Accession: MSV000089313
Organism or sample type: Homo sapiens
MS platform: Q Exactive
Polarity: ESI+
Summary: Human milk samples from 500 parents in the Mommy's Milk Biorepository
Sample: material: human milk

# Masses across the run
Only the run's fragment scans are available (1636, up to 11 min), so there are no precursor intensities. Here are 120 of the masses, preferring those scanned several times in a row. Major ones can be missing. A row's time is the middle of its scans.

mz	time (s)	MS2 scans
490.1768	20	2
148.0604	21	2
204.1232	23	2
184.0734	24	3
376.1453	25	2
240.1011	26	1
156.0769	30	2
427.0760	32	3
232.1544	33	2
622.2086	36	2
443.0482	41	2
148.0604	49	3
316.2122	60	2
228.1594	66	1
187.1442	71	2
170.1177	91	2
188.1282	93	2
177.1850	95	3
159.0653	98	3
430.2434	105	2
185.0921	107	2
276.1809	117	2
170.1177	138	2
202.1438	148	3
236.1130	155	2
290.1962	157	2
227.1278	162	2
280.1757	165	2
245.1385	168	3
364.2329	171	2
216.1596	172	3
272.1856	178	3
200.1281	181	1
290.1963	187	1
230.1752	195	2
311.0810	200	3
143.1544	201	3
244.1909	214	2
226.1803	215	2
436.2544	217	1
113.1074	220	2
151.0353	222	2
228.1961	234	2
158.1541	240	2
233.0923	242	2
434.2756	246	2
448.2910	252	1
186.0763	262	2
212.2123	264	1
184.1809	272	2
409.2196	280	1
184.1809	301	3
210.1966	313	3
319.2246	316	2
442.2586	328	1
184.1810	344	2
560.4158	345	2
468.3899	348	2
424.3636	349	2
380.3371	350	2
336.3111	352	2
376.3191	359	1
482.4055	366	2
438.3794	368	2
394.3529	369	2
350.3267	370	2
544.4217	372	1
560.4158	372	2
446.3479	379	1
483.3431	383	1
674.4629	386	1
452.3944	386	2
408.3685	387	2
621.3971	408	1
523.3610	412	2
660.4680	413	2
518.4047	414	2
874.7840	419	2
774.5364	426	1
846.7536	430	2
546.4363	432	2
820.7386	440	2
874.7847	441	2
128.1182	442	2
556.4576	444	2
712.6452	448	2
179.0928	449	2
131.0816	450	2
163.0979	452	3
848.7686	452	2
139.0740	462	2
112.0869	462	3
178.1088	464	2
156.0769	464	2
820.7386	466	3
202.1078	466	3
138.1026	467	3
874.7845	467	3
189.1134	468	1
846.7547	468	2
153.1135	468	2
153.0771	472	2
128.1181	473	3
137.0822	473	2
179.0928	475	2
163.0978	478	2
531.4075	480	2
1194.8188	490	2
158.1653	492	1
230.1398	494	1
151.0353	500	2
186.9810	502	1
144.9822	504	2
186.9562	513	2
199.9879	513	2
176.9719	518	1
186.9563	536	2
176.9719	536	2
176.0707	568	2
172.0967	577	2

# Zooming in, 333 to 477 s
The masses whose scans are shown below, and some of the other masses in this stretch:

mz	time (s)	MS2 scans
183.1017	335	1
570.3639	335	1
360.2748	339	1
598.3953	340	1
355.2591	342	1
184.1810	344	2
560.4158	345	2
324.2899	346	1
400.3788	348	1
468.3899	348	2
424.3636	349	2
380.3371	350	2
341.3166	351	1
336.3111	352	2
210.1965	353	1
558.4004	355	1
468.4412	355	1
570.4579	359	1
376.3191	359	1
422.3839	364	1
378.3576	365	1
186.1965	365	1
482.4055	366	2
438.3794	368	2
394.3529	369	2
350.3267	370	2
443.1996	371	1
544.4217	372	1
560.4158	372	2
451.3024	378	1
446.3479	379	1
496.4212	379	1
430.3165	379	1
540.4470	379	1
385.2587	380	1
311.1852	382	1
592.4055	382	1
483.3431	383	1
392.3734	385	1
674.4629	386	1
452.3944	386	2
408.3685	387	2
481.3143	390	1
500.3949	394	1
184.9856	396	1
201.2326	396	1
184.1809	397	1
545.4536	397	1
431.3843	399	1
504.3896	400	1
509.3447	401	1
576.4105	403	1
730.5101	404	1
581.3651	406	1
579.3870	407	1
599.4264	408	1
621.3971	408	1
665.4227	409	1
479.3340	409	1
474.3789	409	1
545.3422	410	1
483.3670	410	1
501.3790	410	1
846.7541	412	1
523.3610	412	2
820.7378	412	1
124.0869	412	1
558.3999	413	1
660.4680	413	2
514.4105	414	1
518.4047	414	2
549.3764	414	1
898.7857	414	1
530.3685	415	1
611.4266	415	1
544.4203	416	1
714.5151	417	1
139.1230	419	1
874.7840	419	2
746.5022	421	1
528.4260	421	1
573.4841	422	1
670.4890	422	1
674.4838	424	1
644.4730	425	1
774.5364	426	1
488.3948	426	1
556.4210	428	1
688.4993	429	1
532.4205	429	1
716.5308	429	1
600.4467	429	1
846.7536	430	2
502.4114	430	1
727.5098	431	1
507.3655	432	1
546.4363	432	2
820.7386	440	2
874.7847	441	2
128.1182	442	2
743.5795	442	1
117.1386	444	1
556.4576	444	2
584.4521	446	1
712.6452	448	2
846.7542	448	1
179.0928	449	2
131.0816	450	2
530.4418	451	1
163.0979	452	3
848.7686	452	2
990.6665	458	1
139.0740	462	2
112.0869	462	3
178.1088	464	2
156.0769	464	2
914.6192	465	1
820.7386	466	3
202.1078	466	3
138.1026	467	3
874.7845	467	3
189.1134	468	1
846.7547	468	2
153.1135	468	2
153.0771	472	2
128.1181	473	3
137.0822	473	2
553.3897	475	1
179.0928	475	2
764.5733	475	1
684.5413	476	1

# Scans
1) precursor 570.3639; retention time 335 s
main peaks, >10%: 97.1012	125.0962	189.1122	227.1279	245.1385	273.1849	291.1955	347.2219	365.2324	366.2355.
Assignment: Ion C30H52NO9+, likely [M+NH4]+ of C30H48O9; structure open. Confidence 0.99.
Peak assignments: 97.1012 C7H13+; 125.0962 C8H13O+; 189.1122 C9H17O4+; 227.1279 C12H19O4+; 245.1385 C12H21O5+; 273.1849 C18H25O2+; 291.1955 C18H27O3+; 347.2219 C21H31O4+; 365.2324 C21H33O5+

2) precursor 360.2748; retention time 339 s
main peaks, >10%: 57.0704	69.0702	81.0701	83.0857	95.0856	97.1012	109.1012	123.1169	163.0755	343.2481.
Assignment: Ion formula C19H38NO5+; adduct and structure open. Confidence 1.00.
Peak assignments: 57.0704 C4H9+; 69.0702 C5H9+; 81.0701 C6H9+; 83.0857 C6H11+; 95.0856 C7H11+; 97.1012 C7H13+; 109.1012 C8H13+; 123.1169 C9H15+; 163.0755 C10H11O2+; 343.2481 C19H35O5+ loss of NH3

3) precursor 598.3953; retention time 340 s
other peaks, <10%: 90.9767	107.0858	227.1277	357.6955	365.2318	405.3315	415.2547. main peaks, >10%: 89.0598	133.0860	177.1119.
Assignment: Tentative composition C32H56NO9+. Another ion of the same compound would help confirm this. Confidence 0.67.
Peak assignments: 107.0858 C8H11+; 227.1277 C12H19O4+; 365.2318 C21H33O5+

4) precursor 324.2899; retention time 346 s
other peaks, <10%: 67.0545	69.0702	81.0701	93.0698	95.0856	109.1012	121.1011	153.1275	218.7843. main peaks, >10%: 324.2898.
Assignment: Ion formula C20H38NO2+; adduct and structure open. Confidence 0.99.
Peak assignments: 67.0545 C5H7+; 69.0702 C5H9+; 81.0701 C6H9+; 93.0698 C7H9+; 95.0856 C7H11+; 109.1012 C8H13+; 121.1011 C9H13+; 153.1275 C10H17O+; 324.2898 precursor

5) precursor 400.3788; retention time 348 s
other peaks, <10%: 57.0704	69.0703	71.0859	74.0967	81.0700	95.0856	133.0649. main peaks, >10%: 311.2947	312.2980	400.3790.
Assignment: Ion formula C24H50NO3+; adduct and structure open. Confidence 0.98.
Peak assignments: 57.0704 C4H9+; 311.2947 C20H39O2+ loss of C4H11NO; 400.3790 precursor
Structure candidates for C24H50NO3 [M]+, most likely first: 2-hydroxyethyl-dimethyl-(2-octadecanoyloxyethyl)azanium, CCCCCCCCCCCCCCCCCC(=O)OCC[N+](C)(C)CCO (0.42); none of these (0.58)

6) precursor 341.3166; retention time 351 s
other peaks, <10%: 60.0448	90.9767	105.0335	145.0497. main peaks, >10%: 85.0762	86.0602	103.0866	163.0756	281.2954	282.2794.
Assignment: Ion C20H41N2O2+, likely [M+H]+ of C20H40N2O2; structure open. Confidence 0.96.
Peak assignments: 60.0448 C2H6NO+; 85.0762 C4H9N2+; 86.0602 C4H8NO+; 103.0866 C4H11N2O+; 105.0335 C7H5O+; 281.2954 C18H37N2+ loss of C2H4O2; 282.2794 C18H36NO+ loss of C2H5NO
Structure candidates for C20H40N2O2 [M+H]+, most likely first: CCCCCCCCCCCCCCCC(=O)NCCNC(C)=O (in silico) (0.20); none of these (0.80)

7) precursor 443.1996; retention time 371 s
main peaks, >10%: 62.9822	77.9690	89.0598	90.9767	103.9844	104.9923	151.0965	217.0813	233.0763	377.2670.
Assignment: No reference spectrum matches. No formula scored well. By mass alone: 151.0965 C6H15O4+, 89.0598 C4H9O2+.

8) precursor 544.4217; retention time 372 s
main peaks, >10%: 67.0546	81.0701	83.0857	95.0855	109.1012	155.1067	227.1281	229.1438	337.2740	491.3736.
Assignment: Tentative composition C30H58NO7+.
Peak assignments: 67.0546 C5H7+; 81.0701 C6H9+; 83.0857 C6H11+; 95.0855 C7H11+; 109.1012 C8H13+; 155.1067 C9H15O2+; 227.1281 C12H19O4+; 229.1438 C12H21O4+; 337.2740 C21H37O3+; 491.3736 C30H51O5+ loss of 2 H2O + NH3

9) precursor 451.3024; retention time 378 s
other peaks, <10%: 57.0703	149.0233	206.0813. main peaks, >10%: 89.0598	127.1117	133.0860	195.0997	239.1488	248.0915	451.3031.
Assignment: Ion C24H44NaO6+, likely [M+Na]+ of C24H44O6; structure open. Confidence 0.96.
Peak assignments: 57.0703 C4H9+; 127.1117 C8H15O+; 149.0233 C8H5O3+; 195.0997 C9H16NaO3+; 239.1488 C10H23O6+; 451.3031 precursor

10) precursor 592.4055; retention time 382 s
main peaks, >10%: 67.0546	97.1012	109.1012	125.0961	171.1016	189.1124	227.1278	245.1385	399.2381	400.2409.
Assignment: Ion C30H58NO10+, likely [M+NH4]+ of C30H54O10; structure open. Confidence 0.92.
Peak assignments: 67.0546 C5H7+; 97.1012 C7H13+; 109.1012 C8H13+; 125.0961 C8H13O+; 171.1016 C9H15O3+; 189.1124 C9H17O4+; 227.1278 C12H19O4+; 245.1385 C12H21O5+

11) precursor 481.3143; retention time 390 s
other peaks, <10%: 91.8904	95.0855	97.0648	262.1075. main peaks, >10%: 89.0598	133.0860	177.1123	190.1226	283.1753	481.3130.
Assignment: Ion C25H46NaO7+, likely [M+Na]+ of C25H46O7; structure open. Another ion of the same compound would help confirm this. Confidence 0.91.
Peak assignments: 95.0855 C7H11+; 97.0648 C6H9O+; 283.1753 C12H27O7+; 481.3130 precursor

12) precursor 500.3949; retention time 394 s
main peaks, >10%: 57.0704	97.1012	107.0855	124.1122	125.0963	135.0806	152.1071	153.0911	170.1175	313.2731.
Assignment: Ion C28H54NO6+, likely [M+H]+ of C28H53NO6; structure open. Confidence 0.96. Class: Glycerolipids.
Peak assignments: 57.0704 C4H9+; 97.1012 C7H13+; 107.0855 C8H11+; 124.1122 C8H14N+; 125.0963 C8H13O+; 135.0806 C9H11O+; 152.1071 C9H14NO+; 153.0911 C9H13O2+; 170.1175 C9H16NO2+; 313.2731 C19H37O3+

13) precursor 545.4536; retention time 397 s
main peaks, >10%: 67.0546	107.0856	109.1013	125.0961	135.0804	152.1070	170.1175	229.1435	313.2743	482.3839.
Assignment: Ion C30H61N2O6+, likely [M+NH4]+ of C30H57NO6; structure open. Confidence 0.94.
Peak assignments: 67.0546 C5H7+; 107.0856 C8H11+; 109.1013 C8H13+; 125.0961 C8H13O+; 135.0804 C9H11O+; 152.1070 C9H14NO+; 170.1175 C9H16NO2+; 229.1435 C12H21O4+; 313.2743 C19H37O3+; 482.3839 C28H52NO5+
Structure candidates for C30H57NO6 [M+NH4]+, most likely first: CCCCCCCCCCCCCCCCCC(=O)OC(CO)COC(=O)CCCCCCCC(N)=O (in silico) (0.09); CCCCCCCCCCCCCCCCCC(=O)OCC(CO)OC(=O)CCCCCCCC(N)=O (in silico) (0.06); none of these (0.85)

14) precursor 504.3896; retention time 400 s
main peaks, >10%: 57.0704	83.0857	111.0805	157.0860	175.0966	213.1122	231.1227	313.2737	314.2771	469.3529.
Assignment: Ion C27H54NO7+, likely [M+NH4]+ of C27H50O7; structure open. Confidence 0.99. Class: Glycerolipids.
Peak assignments: 57.0704 C4H9+; 83.0857 C6H11+; 111.0805 C7H11O+; 157.0860 C8H13O3+; 175.0966 C8H15O4+; 213.1122 C11H17O4+; 231.1227 C11H19O5+; 313.2737 C19H37O3+; 469.3529 C27H49O6+ loss of H2O + NH3

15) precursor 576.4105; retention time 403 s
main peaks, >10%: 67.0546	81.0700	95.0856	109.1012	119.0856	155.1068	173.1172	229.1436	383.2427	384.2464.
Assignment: Ion C30H58NO9+, likely [M+NH4]+ of C30H54O9; structure open. Confidence 0.77.
Peak assignments: 67.0546 C5H7+; 81.0700 C6H9+; 95.0856 C7H11+; 109.1012 C8H13+; 119.0856 C9H11+; 155.1068 C9H15O2+; 173.1172 C9H17O3+; 229.1436 C12H21O4+

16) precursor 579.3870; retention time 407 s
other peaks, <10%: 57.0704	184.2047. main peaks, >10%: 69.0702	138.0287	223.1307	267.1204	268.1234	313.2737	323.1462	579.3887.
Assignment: Tentative composition C31H56NaO8+.
Peak assignments: 57.0704 C4H9+; 69.0702 C5H9+; 223.1307 C11H20NaO3+; 267.1204 C12H20NaO5+; 313.2737 C19H37O3+; 323.1462 C15H24NaO6+; 579.3887 precursor

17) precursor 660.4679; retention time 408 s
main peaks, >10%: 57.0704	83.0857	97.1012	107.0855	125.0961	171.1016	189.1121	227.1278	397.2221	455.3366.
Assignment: Ion C35H66NO10+, likely [M+NH4]+ of C35H62O10; structure open. Confidence 0.97.
Peak assignments: 57.0704 C4H9+; 83.0857 C6H11+; 97.1012 C7H13+; 107.0855 C8H11+; 125.0961 C8H13O+; 171.1016 C9H15O3+; 189.1121 C9H17O4+; 227.1278 C12H19O4+; 455.3366 C26H47O6+

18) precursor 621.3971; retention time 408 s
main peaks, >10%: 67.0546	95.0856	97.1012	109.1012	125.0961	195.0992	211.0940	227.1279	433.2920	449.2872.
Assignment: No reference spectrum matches. No formula scored well. By mass alone: 125.0961 C8H13O+, 109.1012 C8H13+, 97.1012 C7H13+, 95.0856 C7H11+, 67.0546 C5H7+.

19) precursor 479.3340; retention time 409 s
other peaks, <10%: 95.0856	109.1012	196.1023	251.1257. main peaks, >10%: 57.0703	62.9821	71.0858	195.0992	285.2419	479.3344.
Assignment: Ion C26H48NaO6+, likely [M+Na]+ of C26H48O6; structure open. Confidence 0.93. Class: Glycerolipids.
Peak assignments: 57.0703 C4H9+; 71.0858 C5H11+; 95.0856 C7H11+; 109.1012 C8H13+; 195.0992 C9H16NaO3+; 251.1257 C12H20NaO4+; 285.2419 C17H33O3+; 479.3344 precursor

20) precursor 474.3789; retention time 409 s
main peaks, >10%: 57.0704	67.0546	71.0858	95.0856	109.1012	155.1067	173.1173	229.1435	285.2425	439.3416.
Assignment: Elutes with scan 19, and the two masses fit one molecule, C26H48O6, as [M+Na]+ there and [M+NH4]+ here. The ion is then C26H52NO6+.
Peak assignments: 57.0704 C4H9+; 67.0546 C5H7+; 71.0858 C5H11+; 95.0856 C7H11+; 109.1012 C8H13+; 155.1067 C9H15O2+; 173.1173 C9H17O3+; 229.1435 C12H21O4+; 285.2425 C17H33O3+; 439.3416 C26H47O5+ loss of H2O + NH3

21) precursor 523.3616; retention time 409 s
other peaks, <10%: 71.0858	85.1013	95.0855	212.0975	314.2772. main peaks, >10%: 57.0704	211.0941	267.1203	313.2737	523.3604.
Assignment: Tentative composition C28H52NaO7+.
Peak assignments: 57.0704 C4H9+; 71.0858 C5H11+; 85.1013 C6H13+; 95.0855 C7H11+; 211.0941 C9H16NaO4+; 267.1203 C12H20NaO5+; 313.2737 C19H37O3+; 523.3604 precursor

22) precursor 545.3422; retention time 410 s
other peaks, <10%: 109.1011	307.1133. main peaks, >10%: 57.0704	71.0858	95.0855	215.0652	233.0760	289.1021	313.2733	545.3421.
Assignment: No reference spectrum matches. No formula scored well. By mass alone: 109.1011 C8H13+, 95.0855 C7H11+, 71.0858 C5H11+, 57.0704 C4H9+.

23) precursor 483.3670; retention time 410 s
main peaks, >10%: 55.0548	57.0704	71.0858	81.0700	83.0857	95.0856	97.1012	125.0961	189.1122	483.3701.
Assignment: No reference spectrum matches. Formula candidates: C28H51O6+ 0.40. By mass alone: 125.0961 C8H13O+, 97.1012 C7H13+, 95.0856 C7H11+, 83.0857 C6H11+, 81.0700 C6H9+, 71.0858 C5H11+, 57.0704 C4H9+.

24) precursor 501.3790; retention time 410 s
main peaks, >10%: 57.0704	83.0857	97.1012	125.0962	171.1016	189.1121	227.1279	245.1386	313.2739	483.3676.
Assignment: Tentative composition C28H53O7+.
Peak assignments: 57.0704 C4H9+; 83.0857 C6H11+; 97.1012 C7H13+; 125.0962 C8H13O+; 171.1016 C9H15O3+; 189.1121 C9H17O4+; 227.1279 C12H19O4+; 245.1386 C12H21O5+; 313.2739 C19H37O3+; 483.3676 C28H51O6+ loss of H2O

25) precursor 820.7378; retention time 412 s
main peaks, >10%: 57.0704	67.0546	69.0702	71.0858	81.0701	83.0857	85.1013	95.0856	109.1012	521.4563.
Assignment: Ion C51H98NO6+, likely [M+NH4]+ of C51H94O6; structure open. Confidence 0.78.
Peak assignments: 57.0704 C4H9+; 67.0546 C5H7+; 69.0702 C5H9+; 71.0858 C5H11+; 81.0701 C6H9+; 83.0857 C6H11+; 85.1013 C6H13+; 95.0856 C7H11+; 109.1012 C8H13+; 521.4563 C33H61O4+

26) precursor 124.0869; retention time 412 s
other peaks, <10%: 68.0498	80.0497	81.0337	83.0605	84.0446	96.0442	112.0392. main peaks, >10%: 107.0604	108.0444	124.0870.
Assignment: Ion C6H10N3+, likely [M+H]+ of C6H9N3; structure open.

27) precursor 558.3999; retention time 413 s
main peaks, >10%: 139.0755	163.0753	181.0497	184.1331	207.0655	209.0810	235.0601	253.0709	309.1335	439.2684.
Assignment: Tentative composition C30H56NO8+. Confidence 0.89. Class: Carboxylic acids and derivatives.
Peak assignments: 139.0755 C8H11O2+; 163.0753 C10H11O2+; 181.0497 C9H9O4+; 184.1331 C10H18NO2+; 207.0655 C11H11O4+; 209.0810 C11H13O4+; 235.0601 C12H11O5+; 253.0709 C12H13O6+

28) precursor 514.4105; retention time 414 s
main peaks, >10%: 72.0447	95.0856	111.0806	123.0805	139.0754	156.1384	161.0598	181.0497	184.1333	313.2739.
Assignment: Ion C29H56NO6+, likely [M+H]+ of C29H55NO6; structure open. Confidence 0.99. Class: Glycerolipids.
Peak assignments: 72.0447 C3H6NO+; 95.0856 C7H11+; 111.0806 C7H11O+; 123.0805 C8H11O+; 139.0754 C8H11O2+; 156.1384 C9H18NO+; 161.0598 C10H9O2+; 181.0497 C9H9O4+; 184.1333 C10H18NO2+; 313.2739 C19H37O3+

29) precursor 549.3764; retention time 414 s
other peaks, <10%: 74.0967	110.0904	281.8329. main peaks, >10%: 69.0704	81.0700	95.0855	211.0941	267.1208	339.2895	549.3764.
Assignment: Tentative composition C30H54NaO7+.
Peak assignments: 69.0704 C5H9+; 81.0700 C6H9+; 95.0855 C7H11+; 211.0941 C9H16NaO4+; 267.1208 C12H20NaO5+; 339.2895 C21H39O3+; 549.3764 precursor

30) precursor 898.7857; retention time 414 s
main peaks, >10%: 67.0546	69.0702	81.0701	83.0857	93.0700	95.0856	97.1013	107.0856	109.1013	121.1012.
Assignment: Ion C57H104NO6+, likely [M+NH4]+ of C57H100O6; structure open. Confidence 0.90.
Peak assignments: 67.0546 C5H7+; 69.0702 C5H9+; 81.0701 C6H9+; 83.0857 C6H11+; 93.0700 C7H9+; 95.0856 C7H11+; 97.1013 C7H13+; 107.0856 C8H11+; 109.1013 C8H13+; 121.1012 C9H13+

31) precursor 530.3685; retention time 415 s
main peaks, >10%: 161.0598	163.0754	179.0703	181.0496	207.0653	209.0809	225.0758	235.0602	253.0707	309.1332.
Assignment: Ion C28H52NO8+, likely [M+NH4]+ of C28H48O8; structure open. Confidence 0.87.
Peak assignments: 161.0598 C10H9O2+; 163.0754 C10H11O2+; 179.0703 C10H11O3+; 181.0496 C9H9O4+; 207.0653 C11H11O4+; 209.0809 C11H13O4+; 225.0758 C11H13O5+; 235.0602 C12H11O5+; 253.0707 C12H13O6+

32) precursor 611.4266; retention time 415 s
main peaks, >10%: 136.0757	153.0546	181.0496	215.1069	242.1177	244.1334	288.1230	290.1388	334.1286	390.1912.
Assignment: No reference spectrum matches. No formula scored well. By mass alone: 153.0546 C8H9O3+, 136.0757 C8H10NO+.

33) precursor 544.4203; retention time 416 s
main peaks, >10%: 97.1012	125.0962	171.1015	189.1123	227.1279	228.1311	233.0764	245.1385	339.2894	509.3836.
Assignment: Tentative composition C30H58NO7+.
Peak assignments: 97.1012 C7H13+; 125.0962 C8H13O+; 171.1015 C9H15O3+; 189.1123 C9H17O4+; 227.1279 C12H19O4+; 245.1385 C12H21O5+; 339.2894 C21H39O3+; 509.3836 C30H53O6+ loss of H2O + NH3

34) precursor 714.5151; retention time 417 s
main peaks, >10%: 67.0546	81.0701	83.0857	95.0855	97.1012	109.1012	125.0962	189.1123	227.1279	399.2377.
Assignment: Tentative composition C39H72NO10+.
Peak assignments: 67.0546 C5H7+; 81.0701 C6H9+; 83.0857 C6H11+; 95.0855 C7H11+; 97.1012 C7H13+; 109.1012 C8H13+; 125.0962 C8H13O+; 189.1123 C9H17O4+; 227.1279 C12H19O4+; 399.2377 C21H35O7+

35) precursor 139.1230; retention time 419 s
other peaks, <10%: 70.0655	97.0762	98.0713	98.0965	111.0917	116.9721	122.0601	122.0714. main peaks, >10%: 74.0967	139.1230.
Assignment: Tentative composition C8H15N2+. Confidence 0.87.
Peak assignments: 70.0655 C4H8N+ loss of C4H7N; 74.0967 C4H12N+ loss of C4H3N; 97.0762 C5H9N2+ loss of C3H6; 98.0965 C6H12N+ loss of C2H3N; 111.0917 C6H11N2+ loss of C2H4; 139.1230 precursor

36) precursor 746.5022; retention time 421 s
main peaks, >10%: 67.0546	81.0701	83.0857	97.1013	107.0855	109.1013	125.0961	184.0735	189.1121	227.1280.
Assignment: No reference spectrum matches. No formula scored well. By mass alone: 125.0961 C8H13O+, 109.1013 C8H13+, 107.0855 C8H11+, 97.1013 C7H13+, 83.0857 C6H11+, 81.0701 C6H9+, 67.0546 C5H7+.

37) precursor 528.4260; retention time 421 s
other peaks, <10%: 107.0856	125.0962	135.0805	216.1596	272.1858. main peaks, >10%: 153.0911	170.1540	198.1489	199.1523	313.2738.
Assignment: Ion C30H58NO6+, likely [M+H]+ of C30H57NO6; structure open. Confidence 0.99.
Peak assignments: 107.0856 C8H11+; 125.0962 C8H13O+; 135.0805 C9H11O+; 153.0911 C9H13O2+; 170.1540 C10H20NO+; 198.1489 C11H20NO2+; 216.1596 C11H22NO3+; 272.1858 C14H26NO4+; 313.2738 C19H37O3+

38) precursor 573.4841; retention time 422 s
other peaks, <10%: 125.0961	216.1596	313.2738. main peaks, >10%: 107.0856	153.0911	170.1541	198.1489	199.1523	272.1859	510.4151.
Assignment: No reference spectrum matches. Formula candidates: C32H65N2O6+ 0.65. If C32H65N2O6+: assigned ions: 510.4151 C30H56NO5+, 313.2738 C19H37O3+, 272.1859 C14H26NO4+, 216.1596 C11H22NO3+, 198.1489 C11H20NO2+, 170.1541 C10H20NO+, 153.0911 C9H13O2+, 125.0961 C8H13O+, 107.0856 C8H11+.

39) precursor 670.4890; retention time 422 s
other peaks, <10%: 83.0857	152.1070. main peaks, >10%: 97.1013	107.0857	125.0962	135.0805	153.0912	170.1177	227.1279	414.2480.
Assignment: Ion C37H68NO9+, likely [M+H]+ of C37H67NO9; structure open. Confidence 0.96.
Peak assignments: 83.0857 C6H11+; 97.1013 C7H13+; 107.0857 C8H11+; 125.0962 C8H13O+; 135.0805 C9H11O+; 152.1070 C9H14NO+; 153.0912 C9H13O2+; 170.1177 C9H16NO2+; 227.1279 C12H19O4+; 414.2480 C21H36NO7+

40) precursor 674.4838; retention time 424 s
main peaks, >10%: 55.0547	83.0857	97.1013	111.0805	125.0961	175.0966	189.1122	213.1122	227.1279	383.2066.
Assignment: Tentative composition C36H68NO10+.
Peak assignments: 55.0547 C4H7+; 83.0857 C6H11+; 97.1013 C7H13+; 111.0805 C7H11O+; 125.0961 C8H13O+; 175.0966 C8H15O4+; 189.1122 C9H17O4+; 213.1122 C11H17O4+; 227.1279 C12H19O4+

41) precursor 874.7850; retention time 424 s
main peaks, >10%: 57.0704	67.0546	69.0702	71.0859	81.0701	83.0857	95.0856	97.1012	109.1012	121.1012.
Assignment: Tentative composition C55H104NO6+.
Peak assignments: 57.0704 C4H9+; 67.0546 C5H7+; 69.0702 C5H9+; 71.0859 C5H11+; 81.0701 C6H9+; 83.0857 C6H11+; 95.0856 C7H11+; 97.1012 C7H13+; 109.1012 C8H13+; 121.1012 C9H13+

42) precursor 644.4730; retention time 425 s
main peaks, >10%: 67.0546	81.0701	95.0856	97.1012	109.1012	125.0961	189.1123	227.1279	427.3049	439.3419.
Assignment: Tentative composition C35H66NO9+.
Peak assignments: 67.0546 C5H7+; 81.0701 C6H9+; 95.0856 C7H11+; 97.1012 C7H13+; 109.1012 C8H13+; 125.0961 C8H13O+; 189.1123 C9H17O4+; 227.1279 C12H19O4+; 427.3049 C24H43O6+; 439.3419 C26H47O5+

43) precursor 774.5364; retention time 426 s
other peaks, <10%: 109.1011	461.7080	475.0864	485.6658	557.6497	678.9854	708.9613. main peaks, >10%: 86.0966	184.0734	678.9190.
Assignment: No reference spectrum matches. No formula scored well. By mass alone: 109.1011 C8H13+, 86.0966 C5H12N+.

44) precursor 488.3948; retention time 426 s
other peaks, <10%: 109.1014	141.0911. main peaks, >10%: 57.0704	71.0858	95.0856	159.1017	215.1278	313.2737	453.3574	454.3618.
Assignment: Tentative composition C27H54NO6+.
Peak assignments: 57.0704 C4H9+; 71.0858 C5H11+; 95.0856 C7H11+; 109.1014 C8H13+; 141.0911 C8H13O2+; 159.1017 C8H15O3+; 215.1278 C11H19O4+; 313.2737 C19H37O3+; 453.3574 C27H49O5+ loss of H2O + NH3

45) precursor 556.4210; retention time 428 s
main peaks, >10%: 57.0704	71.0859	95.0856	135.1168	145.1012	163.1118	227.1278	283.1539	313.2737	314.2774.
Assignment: Ion C31H58NO7+, likely [M+NH4]+ of C31H54O7; structure open. Confidence 0.98.
Peak assignments: 57.0704 C4H9+; 71.0859 C5H11+; 95.0856 C7H11+; 135.1168 C10H15+; 145.1012 C11H13+; 163.1118 C11H15O+; 227.1278 C12H19O4+; 283.1539 C15H23O5+; 313.2737 C19H37O3+

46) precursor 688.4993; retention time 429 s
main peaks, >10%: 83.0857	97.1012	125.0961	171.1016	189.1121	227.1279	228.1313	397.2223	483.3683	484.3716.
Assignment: Tentative composition C37H70NO10+.
Peak assignments: 83.0857 C6H11+; 97.1012 C7H13+; 125.0961 C8H13O+; 171.1016 C9H15O3+; 189.1121 C9H17O4+; 227.1279 C12H19O4+; 483.3683 C28H51O6+

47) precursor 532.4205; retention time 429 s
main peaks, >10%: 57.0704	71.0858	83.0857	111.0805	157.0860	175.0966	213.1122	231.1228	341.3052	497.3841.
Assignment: Tentative composition C29H58NO7+. Another ion of the same compound would help confirm this. Confidence 0.78.
Peak assignments: 57.0704 C4H9+; 71.0858 C5H11+; 83.0857 C6H11+; 111.0805 C7H11O+; 157.0860 C8H13O3+; 175.0966 C8H15O4+; 213.1122 C11H17O4+; 231.1228 C11H19O5+; 341.3052 C21H41O3+; 497.3841 C29H53O6+ loss of H2O + NH3

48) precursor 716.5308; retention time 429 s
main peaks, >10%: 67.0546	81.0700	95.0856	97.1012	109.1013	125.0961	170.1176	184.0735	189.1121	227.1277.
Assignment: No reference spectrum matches. No formula scored well. By mass alone: 170.1176 C9H16NO2+, 125.0961 C8H13O+, 109.1013 C8H13+, 97.1012 C7H13+, 95.0856 C7H11+, 81.0700 C6H9+, 67.0546 C5H7+.

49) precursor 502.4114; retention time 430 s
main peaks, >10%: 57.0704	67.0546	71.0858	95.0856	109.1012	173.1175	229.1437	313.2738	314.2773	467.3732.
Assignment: Tentative composition C28H56NO6+.
Peak assignments: 57.0704 C4H9+; 67.0546 C5H7+; 71.0858 C5H11+; 95.0856 C7H11+; 109.1012 C8H13+; 173.1175 C9H17O3+; 229.1437 C12H21O4+; 313.2738 C19H37O3+; 467.3732 C28H51O5+ loss of H2O + NH3

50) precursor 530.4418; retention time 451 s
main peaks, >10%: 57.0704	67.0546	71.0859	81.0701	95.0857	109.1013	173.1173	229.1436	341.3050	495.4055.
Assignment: Tentative composition C30H60NO6+.
Peak assignments: 57.0704 C4H9+; 67.0546 C5H7+; 71.0859 C5H11+; 81.0701 C6H9+; 95.0857 C7H11+; 109.1013 C8H13+; 173.1173 C9H17O3+; 229.1436 C12H21O4+; 341.3050 C21H41O3+; 495.4055 C30H55O5+ loss of H2O + NH3

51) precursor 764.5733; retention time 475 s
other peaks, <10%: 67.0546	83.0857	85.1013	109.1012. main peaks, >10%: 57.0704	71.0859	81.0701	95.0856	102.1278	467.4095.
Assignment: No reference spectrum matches. No formula scored well. By mass alone: 109.1012 C8H13+, 102.1278 C6H16N+, 95.0856 C7H11+, 85.1013 C6H13+, 83.0857 C6H11+, 81.0701 C6H9+, 71.0859 C5H11+, 67.0546 C5H7+, 57.0704 C4H9+.

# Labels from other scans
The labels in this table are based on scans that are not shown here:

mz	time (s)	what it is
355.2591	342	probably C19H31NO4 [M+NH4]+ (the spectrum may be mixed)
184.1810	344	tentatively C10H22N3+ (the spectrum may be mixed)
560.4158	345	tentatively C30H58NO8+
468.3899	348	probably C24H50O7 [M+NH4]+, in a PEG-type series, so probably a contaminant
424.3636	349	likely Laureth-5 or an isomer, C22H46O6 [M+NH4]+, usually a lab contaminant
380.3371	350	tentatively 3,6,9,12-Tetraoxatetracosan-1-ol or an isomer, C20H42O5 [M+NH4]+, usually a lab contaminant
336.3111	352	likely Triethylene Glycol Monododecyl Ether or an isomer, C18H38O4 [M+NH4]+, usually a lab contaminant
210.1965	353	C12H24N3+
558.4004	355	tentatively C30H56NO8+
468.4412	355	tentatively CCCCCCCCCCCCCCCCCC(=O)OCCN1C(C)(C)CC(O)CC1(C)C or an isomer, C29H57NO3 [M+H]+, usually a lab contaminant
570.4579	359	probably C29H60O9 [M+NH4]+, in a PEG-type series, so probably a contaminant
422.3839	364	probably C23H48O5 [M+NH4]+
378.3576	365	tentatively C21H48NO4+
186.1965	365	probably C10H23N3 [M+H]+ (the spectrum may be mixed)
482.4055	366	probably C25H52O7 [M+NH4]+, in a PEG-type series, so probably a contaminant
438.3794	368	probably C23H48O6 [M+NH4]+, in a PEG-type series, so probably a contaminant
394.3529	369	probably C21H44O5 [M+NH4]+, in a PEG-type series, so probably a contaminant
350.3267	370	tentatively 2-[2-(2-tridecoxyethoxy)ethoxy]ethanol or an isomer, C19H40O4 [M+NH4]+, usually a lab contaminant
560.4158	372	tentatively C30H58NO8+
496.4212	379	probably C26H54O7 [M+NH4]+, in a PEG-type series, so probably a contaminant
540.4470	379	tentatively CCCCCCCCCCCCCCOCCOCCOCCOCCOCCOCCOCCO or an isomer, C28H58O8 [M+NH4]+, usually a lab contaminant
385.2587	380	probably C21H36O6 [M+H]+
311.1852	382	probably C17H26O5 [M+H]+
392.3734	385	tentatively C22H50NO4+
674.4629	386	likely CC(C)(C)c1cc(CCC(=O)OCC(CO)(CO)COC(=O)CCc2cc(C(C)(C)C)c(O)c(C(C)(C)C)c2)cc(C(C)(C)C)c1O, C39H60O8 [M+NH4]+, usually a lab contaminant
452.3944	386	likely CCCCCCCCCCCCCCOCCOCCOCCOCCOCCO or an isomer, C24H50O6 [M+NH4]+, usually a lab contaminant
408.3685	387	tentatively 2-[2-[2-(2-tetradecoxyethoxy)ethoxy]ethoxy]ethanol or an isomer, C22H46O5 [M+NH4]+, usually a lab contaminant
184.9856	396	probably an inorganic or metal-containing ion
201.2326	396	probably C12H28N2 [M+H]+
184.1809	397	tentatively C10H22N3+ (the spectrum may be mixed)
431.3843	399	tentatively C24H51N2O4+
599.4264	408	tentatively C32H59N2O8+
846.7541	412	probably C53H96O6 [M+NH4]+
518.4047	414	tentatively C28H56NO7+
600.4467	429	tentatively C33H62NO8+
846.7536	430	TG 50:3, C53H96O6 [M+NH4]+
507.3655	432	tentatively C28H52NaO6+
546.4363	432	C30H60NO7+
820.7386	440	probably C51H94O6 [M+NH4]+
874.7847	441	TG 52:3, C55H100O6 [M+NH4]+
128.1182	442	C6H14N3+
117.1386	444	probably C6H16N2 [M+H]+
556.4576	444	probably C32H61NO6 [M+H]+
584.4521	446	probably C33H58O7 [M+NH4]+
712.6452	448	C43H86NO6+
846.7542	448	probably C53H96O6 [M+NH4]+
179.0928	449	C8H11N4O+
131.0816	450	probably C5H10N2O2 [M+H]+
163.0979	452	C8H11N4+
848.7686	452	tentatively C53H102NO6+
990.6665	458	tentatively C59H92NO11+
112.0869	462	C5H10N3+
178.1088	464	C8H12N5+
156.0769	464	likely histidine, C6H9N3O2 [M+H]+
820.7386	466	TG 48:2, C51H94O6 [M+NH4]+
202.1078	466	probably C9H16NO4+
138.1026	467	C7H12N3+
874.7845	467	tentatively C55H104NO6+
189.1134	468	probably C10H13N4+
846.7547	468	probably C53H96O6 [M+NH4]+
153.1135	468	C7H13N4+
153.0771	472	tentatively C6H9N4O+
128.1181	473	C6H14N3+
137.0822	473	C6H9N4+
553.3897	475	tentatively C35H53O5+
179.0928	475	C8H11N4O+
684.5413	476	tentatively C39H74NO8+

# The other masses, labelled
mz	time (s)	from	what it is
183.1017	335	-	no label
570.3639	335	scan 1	probably C30H48O9 [M+NH4]+
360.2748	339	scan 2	C19H38NO5+
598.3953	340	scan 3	tentatively C32H56NO9+
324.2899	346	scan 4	C20H38NO2+
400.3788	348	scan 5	C24H50NO3+
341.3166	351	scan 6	probably C20H40N2O2 [M+H]+
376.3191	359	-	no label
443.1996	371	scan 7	no label
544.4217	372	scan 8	tentatively C30H58NO7+
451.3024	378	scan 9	probably C24H44O6 [M+Na]+
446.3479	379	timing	probably [M+NH4]+ of the molecule that gives 451.3024 (C24H44O6)
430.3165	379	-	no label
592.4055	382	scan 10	probably C30H54O10 [M+NH4]+
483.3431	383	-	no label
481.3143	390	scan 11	probably C25H46O7 [M+Na]+
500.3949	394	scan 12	probably C28H53NO6 [M+H]+
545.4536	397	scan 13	probably C30H57NO6 [M+NH4]+
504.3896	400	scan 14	probably C27H50O7 [M+NH4]+
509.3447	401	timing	probably [M+Na]+ of the molecule that gives 504.3896 (C27H50O7)
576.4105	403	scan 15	probably C30H54O9 [M+NH4]+
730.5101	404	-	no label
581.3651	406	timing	probably [M+Na]+ of the molecule that gives 576.4105 (C30H54O9)
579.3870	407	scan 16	tentatively C31H56NaO8+
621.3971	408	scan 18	no label
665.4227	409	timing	probably [M+Na]+ of the molecule that gives 660.4680 (C35H62O10)
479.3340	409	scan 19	probably C26H48O6 [M+Na]+
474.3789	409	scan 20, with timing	probably [M+NH4]+ of the molecule that gives 479.3340 (C26H48O6)
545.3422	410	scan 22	no label
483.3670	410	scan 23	no label
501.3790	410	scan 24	tentatively C28H53O7+
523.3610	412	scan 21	tentatively C28H52NaO7+
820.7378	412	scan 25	probably C51H94O6 [M+NH4]+
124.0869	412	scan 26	probably C6H9N3 [M+H]+
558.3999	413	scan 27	tentatively C30H56NO8+
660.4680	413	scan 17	probably C35H62O10 [M+NH4]+
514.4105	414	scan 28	probably C29H55NO6 [M+H]+
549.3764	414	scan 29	tentatively C30H54NaO7+
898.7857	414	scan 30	probably C57H100O6 [M+NH4]+
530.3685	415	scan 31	probably C28H48O8 [M+NH4]+
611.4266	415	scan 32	no label
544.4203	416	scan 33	tentatively C30H58NO7+
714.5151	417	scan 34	tentatively C39H72NO10+
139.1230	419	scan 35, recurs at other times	tentatively C8H15N2+ (perhaps background, or a peak's tail)
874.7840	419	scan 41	tentatively C55H104NO6+
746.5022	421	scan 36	no label
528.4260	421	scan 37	probably C30H57NO6 [M+H]+
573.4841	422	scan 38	no label
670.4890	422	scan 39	probably C37H67NO9 [M+H]+
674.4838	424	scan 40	tentatively C36H68NO10+
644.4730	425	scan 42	tentatively C35H66NO9+
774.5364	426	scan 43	no label
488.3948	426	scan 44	tentatively C27H54NO6+
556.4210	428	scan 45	probably C31H54O7 [M+NH4]+
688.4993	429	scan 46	tentatively C37H70NO10+
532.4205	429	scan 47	tentatively C29H58NO7+
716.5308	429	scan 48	no label
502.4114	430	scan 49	tentatively C28H56NO6+
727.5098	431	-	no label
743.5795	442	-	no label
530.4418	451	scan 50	tentatively C30H60NO6+
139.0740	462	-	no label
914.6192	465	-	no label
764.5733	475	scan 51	no label

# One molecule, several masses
- At 378 s, 2 masses probably come from one molecule, C24H44O6: 451.3024 [M+Na]+ and 446.3479 [M+NH4]+.
- At 400 s, 2 masses probably come from one molecule, C27H50O7: 504.3896 [M+NH4]+ and 509.3447 [M+Na]+.
- At 403 s, 2 masses probably come from one molecule, C30H54O9: 576.4105 [M+NH4]+ and 581.3651 [M+Na]+.
- At 409 s, 2 masses probably come from one molecule, C26H48O6: 479.3340 [M+Na]+ and 474.3789 [M+NH4]+.
- At 413 s, 2 masses probably come from one molecule, C35H62O10: 660.4680 [M+NH4]+ and 665.4227 [M+Na]+.